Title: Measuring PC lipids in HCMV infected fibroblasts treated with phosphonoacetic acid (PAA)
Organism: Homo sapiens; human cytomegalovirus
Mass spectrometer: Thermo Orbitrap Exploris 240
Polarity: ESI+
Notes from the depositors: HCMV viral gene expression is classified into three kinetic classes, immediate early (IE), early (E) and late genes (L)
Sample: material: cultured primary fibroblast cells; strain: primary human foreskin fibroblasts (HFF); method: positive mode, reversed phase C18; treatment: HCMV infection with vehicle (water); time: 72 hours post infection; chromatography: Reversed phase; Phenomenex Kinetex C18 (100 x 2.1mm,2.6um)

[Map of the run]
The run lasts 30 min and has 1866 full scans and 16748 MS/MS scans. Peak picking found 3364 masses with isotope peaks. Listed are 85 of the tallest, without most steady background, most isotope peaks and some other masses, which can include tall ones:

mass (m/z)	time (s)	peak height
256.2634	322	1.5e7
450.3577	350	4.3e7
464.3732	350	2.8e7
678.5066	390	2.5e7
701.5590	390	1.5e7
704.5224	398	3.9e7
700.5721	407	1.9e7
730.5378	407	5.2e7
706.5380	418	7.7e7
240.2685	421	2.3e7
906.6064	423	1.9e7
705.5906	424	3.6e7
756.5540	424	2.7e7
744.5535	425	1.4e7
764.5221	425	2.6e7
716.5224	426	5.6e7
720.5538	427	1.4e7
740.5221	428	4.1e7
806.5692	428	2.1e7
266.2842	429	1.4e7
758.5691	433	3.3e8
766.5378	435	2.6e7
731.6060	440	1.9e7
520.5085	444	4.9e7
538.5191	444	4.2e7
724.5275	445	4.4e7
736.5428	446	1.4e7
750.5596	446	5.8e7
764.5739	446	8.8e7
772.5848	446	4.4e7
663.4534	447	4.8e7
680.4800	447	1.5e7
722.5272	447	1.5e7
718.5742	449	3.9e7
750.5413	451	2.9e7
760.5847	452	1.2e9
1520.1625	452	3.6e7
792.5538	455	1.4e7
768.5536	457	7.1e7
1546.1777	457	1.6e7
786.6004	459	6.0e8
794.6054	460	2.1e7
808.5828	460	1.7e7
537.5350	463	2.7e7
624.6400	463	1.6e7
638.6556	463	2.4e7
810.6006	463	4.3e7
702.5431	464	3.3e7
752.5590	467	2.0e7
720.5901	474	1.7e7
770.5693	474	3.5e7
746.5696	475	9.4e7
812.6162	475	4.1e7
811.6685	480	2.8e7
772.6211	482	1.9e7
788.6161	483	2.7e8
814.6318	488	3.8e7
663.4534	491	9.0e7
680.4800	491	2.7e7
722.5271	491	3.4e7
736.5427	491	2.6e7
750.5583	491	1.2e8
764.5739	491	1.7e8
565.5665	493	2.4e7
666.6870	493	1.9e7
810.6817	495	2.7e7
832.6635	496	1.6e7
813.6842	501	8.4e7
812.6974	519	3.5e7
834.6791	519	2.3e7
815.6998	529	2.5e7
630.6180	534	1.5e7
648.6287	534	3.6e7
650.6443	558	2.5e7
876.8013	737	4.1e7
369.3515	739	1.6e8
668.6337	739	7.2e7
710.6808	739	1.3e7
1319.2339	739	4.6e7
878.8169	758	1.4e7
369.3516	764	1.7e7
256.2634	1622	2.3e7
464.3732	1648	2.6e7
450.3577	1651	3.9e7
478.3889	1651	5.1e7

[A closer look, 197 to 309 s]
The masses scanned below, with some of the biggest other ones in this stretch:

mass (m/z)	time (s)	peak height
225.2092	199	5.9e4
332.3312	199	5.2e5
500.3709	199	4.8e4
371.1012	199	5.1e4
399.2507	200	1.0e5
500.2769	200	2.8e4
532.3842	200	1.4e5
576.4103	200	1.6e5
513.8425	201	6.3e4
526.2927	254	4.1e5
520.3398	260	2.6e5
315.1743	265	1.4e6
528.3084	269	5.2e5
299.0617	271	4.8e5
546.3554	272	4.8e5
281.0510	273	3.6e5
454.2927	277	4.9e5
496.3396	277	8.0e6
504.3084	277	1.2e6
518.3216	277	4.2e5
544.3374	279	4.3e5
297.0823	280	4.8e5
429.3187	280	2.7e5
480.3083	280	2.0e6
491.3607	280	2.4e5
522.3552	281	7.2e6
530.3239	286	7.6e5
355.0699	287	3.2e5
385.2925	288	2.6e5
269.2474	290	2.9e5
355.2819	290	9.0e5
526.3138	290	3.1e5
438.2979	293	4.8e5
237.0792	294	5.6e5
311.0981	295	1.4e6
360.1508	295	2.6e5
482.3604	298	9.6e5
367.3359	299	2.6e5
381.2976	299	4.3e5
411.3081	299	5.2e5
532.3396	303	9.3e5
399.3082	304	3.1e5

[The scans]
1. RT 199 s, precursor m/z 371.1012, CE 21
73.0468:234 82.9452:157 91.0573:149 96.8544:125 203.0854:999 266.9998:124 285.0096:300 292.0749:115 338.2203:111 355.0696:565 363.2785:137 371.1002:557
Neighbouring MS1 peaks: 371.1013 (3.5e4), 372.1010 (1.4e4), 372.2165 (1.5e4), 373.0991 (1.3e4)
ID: Reads as siloxane background ion. Confidence 0.95.

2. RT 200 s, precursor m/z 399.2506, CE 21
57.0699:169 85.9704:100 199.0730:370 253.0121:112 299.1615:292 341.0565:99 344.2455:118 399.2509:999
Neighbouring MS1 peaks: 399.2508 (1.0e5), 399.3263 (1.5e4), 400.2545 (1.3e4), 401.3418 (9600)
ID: [M+H]+ of C18H39O7P; best candidate, uncertain: Tri(butoxyethyl)phosphate, CCCCOCCOP(=O)(OCCOCCCC)OCCOCCCC. Confidence 0.61.
Possible structures for C18H39O7P [M+H]+ (probability): Tri(butoxyethyl)phosphate, CCCCOCCOP(=O)(OCCOCCCC)OCCOCCCC, p=66%; tris[1-(2-methylpropoxy)ethyl] phosphate, CC(C)COC(C)OP(=O)(OC(C)OCC(C)C)OC(C)OCC(C)C, p=8%; tris(1-propoxypropyl) phosphate, CCCOC(CC)OP(=O)(OC(CC)OCCC)OC(CC)OCCC, p=7%; other, p=19%
Fragment ions: 57.0699: C4H9+; 199.0730: C6H16O5P+; 299.1615: C12H28O6P+; 399.2509: precursor

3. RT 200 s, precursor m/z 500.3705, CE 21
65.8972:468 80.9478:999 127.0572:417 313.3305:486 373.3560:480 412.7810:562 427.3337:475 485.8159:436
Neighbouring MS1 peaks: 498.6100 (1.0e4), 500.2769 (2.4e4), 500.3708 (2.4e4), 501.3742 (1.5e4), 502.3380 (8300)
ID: Best ion formula, uncertain: C29H51NNaO4+. Another ion of the same compound would help confirm this. Much of the strong signal is not assigned to this ion.

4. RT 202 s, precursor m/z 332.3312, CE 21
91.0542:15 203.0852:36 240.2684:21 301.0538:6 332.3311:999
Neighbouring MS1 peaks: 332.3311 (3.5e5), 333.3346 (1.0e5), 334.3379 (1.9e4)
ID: Ion formula C23H42N+; adduct and structure open.

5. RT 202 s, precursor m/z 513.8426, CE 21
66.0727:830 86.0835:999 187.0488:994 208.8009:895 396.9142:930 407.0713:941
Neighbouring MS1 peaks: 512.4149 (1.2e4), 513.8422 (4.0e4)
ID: Reads as inorganic or metal-containing ion. This scan alone may not settle the call. Confidence 0.78.

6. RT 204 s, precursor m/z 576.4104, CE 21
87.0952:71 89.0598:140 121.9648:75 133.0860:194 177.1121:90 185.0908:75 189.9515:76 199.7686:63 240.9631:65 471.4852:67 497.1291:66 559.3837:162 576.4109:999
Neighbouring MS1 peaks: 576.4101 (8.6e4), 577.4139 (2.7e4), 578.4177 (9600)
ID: Ion C30H58NO9+, likely [M+NH4]+ of C30H54O9; structure open. This scan alone may not settle the call. Confidence 0.92.
Possible structures for C30H54O9 [M+NH4]+ (probability): Anapoe-X-114, CC(C)(C)CC(C)(C)c1ccc(OCCOCCOCCOCCOCCOCCOCCOCCO)cc1, p=44%; other, p=56%
Fragment ions: 89.0598: C4H9O2+; 133.0860: C6H13O3+; 177.1121: C8H17O4+; 559.3837: C30H55O9+ loss of NH3; 576.4109: precursor

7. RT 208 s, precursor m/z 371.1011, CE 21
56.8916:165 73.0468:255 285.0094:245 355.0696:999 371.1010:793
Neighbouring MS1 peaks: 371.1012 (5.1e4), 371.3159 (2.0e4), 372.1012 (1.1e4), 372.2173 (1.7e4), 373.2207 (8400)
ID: Reads as siloxane background ion. This scan alone may not settle the call. Confidence 0.93.

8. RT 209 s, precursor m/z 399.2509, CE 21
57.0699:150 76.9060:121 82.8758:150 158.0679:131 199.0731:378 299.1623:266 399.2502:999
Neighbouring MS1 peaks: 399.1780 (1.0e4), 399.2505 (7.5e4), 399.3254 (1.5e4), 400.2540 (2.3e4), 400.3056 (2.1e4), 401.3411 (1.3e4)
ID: [M+H]+ of C18H39O7P; best candidate, uncertain: Tri(butoxyethyl)phosphate, CCCCOCCOP(=O)(OCCOCCCC)OCCOCCCC. Confidence 0.61. Class: Organic phosphoric acids and derivatives.
Possible structures for C18H39O7P [M+H]+ (probability): Tri(butoxyethyl)phosphate, CCCCOCCOP(=O)(OCCOCCCC)OCCOCCCC, p=69%; tris[1-(2-methylpropoxy)ethyl] phosphate, CC(C)COC(C)OP(=O)(OC(C)OCC(C)C)OC(C)OCC(C)C, p=8%; other, p=23%
Fragment ions: 57.0699: C4H9+; 199.0731: C6H16O5P+; 299.1623: C12H28O6P+; 399.2502: precursor

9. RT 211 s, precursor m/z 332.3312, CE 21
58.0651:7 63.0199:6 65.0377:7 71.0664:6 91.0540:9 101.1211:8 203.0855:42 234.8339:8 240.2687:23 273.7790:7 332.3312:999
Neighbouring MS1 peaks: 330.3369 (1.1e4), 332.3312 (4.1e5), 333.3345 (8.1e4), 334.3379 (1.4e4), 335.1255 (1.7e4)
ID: Ion formula C23H42N+; adduct and structure open. This scan alone may not settle the call.

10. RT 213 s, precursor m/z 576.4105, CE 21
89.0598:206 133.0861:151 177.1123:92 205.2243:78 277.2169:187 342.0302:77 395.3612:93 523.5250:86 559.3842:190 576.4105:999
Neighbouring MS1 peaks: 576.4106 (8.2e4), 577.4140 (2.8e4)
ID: [M+NH4]+ of C30H54O9; best candidate, uncertain: Anapoe-X-114, CC(C)(C)CC(C)(C)c1ccc(OCCOCCOCCOCCOCCOCCOCCOCCO)cc1. Confidence 0.69.
Possible structures for C30H54O9 [M+NH4]+ (probability): Anapoe-X-114, CC(C)(C)CC(C)(C)c1ccc(OCCOCCOCCOCCOCCOCCOCCOCCO)cc1, p=69%; CCCCCCCCc1ccc(OCCOCCOCCOCCOCCOCCOCCOCCO)cc1, p=5%; other, p=26%
Fragment ions: 89.0598: C4H9O2+; 133.0861: C6H13O3+; 177.1123: C8H17O4+; 277.2169: C18H29O2+; 559.3842: C30H55O9+ loss of NH3; 576.4105: precursor

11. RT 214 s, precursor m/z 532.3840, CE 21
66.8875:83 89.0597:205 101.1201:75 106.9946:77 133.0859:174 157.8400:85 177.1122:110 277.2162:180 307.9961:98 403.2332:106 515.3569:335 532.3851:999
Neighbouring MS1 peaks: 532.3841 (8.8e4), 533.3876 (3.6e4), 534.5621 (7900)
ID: Ion formula C28H54NO8+; adduct and structure open. Confidence 0.99. Class: Benzene and substituted derivatives.
Fragment ions: 277.2162: C18H29O2+; 403.2332: C20H35O8+; 515.3569: C28H51O8+ loss of NH3; 532.3851: precursor

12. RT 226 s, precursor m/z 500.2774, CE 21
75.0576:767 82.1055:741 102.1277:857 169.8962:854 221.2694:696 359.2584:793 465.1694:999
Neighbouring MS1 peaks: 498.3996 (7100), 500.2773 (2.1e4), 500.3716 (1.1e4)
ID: Level 3: LPE 20:5 | C25H42NO7P | [M+H]+.
Fragment ions: 102.1277: C6H16N+; 359.2584: C23H35O3+

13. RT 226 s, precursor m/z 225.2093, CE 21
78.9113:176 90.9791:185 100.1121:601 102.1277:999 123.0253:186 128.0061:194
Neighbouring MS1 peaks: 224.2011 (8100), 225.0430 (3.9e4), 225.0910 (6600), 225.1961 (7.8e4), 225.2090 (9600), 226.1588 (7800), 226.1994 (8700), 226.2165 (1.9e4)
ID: No formula scored well. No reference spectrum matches. The spectrum may be mixed.

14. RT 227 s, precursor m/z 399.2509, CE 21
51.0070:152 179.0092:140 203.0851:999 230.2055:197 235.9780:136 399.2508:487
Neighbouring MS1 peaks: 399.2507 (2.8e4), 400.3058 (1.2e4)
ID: Ion formula C18H40O7P+; adduct and structure open. This scan alone may not settle the call.

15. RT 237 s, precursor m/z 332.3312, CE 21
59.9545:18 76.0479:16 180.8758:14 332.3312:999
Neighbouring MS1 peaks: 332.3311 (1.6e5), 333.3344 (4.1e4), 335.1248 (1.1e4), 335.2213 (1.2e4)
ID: Best ion formula, uncertain: C23H42N+.

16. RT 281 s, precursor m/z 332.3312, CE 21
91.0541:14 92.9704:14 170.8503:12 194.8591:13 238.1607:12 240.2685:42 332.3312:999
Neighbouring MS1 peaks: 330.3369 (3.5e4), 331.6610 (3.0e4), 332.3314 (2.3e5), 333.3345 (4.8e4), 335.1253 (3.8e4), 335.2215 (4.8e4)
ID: [M]+ of C23H42N; a weak lead is Benzyl-dimethyl-tetradecylammonium, CCCCCCCCCCCCCC[N+](C)(C)Cc1ccccc1 or something close to it. Confidence 0.61.
Fragment ions: 91.0541: C7H7+; 240.2685: C16H34N+ loss of C7H8; 332.3312: precursor

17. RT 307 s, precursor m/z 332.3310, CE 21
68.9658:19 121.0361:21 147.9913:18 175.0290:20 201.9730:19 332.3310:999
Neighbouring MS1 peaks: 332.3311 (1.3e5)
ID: Best ion formula, uncertain: C23H42N+.

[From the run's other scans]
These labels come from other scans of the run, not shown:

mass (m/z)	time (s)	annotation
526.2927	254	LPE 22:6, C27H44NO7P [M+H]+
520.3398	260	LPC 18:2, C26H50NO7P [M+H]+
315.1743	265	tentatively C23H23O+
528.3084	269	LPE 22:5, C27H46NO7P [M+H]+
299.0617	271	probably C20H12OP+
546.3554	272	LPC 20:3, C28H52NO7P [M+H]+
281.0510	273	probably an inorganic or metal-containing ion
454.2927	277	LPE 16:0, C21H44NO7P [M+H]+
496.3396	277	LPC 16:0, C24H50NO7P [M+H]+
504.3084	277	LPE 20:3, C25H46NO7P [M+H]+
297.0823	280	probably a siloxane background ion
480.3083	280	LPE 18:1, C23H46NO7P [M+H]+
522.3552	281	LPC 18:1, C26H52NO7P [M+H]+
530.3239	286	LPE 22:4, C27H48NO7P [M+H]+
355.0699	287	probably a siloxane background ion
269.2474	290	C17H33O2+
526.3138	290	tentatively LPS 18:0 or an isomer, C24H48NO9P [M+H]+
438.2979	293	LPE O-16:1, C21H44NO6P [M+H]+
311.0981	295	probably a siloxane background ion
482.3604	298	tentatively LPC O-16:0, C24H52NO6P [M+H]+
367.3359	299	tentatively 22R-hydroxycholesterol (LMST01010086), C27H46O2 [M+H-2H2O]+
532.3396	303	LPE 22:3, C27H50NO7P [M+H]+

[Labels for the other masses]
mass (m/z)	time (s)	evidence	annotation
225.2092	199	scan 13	unlabelled
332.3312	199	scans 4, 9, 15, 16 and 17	tentatively Benzyl-dimethyl-tetradecylammonium or an isomer, C23H42N [M]+, usually a lab contaminant
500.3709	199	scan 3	tentatively C29H51NNaO4+ (the spectrum may be mixed)
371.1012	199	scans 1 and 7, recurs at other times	probably a siloxane background ion (perhaps background, or a peak's tail)
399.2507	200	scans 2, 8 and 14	tentatively Tri(butoxyethyl)phosphate, C18H39O7P [M+H]+, usually a lab contaminant
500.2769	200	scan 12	LPE 20:5, C25H42NO7P [M+H]+
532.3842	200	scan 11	C28H54NO8+
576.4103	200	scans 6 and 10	tentatively Anapoe-X-114, C30H54O9 [M+NH4]+, usually a lab contaminant
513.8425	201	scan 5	probably an inorganic or metal-containing ion
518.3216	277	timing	probably [M+Na]+ of the molecule that gives 496.3396 (LPC 16:0)
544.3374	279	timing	probably [M+Na]+ of the molecule that gives 522.3552 (LPC 18:1)
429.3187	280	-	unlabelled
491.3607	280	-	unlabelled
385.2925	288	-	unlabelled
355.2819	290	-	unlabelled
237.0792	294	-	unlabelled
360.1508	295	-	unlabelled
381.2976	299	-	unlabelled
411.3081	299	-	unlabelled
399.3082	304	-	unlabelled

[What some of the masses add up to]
- At 277 s, 2 masses probably come from one molecule, LPC 16:0 (C24H50NO7P): 496.3396 [M+H]+ and 518.3216 [M+Na]+.
- At 281 s, 2 masses probably come from one molecule, LPC 18:1 (C26H52NO7P): 522.3552 [M+H]+ and 544.3374 [M+Na]+.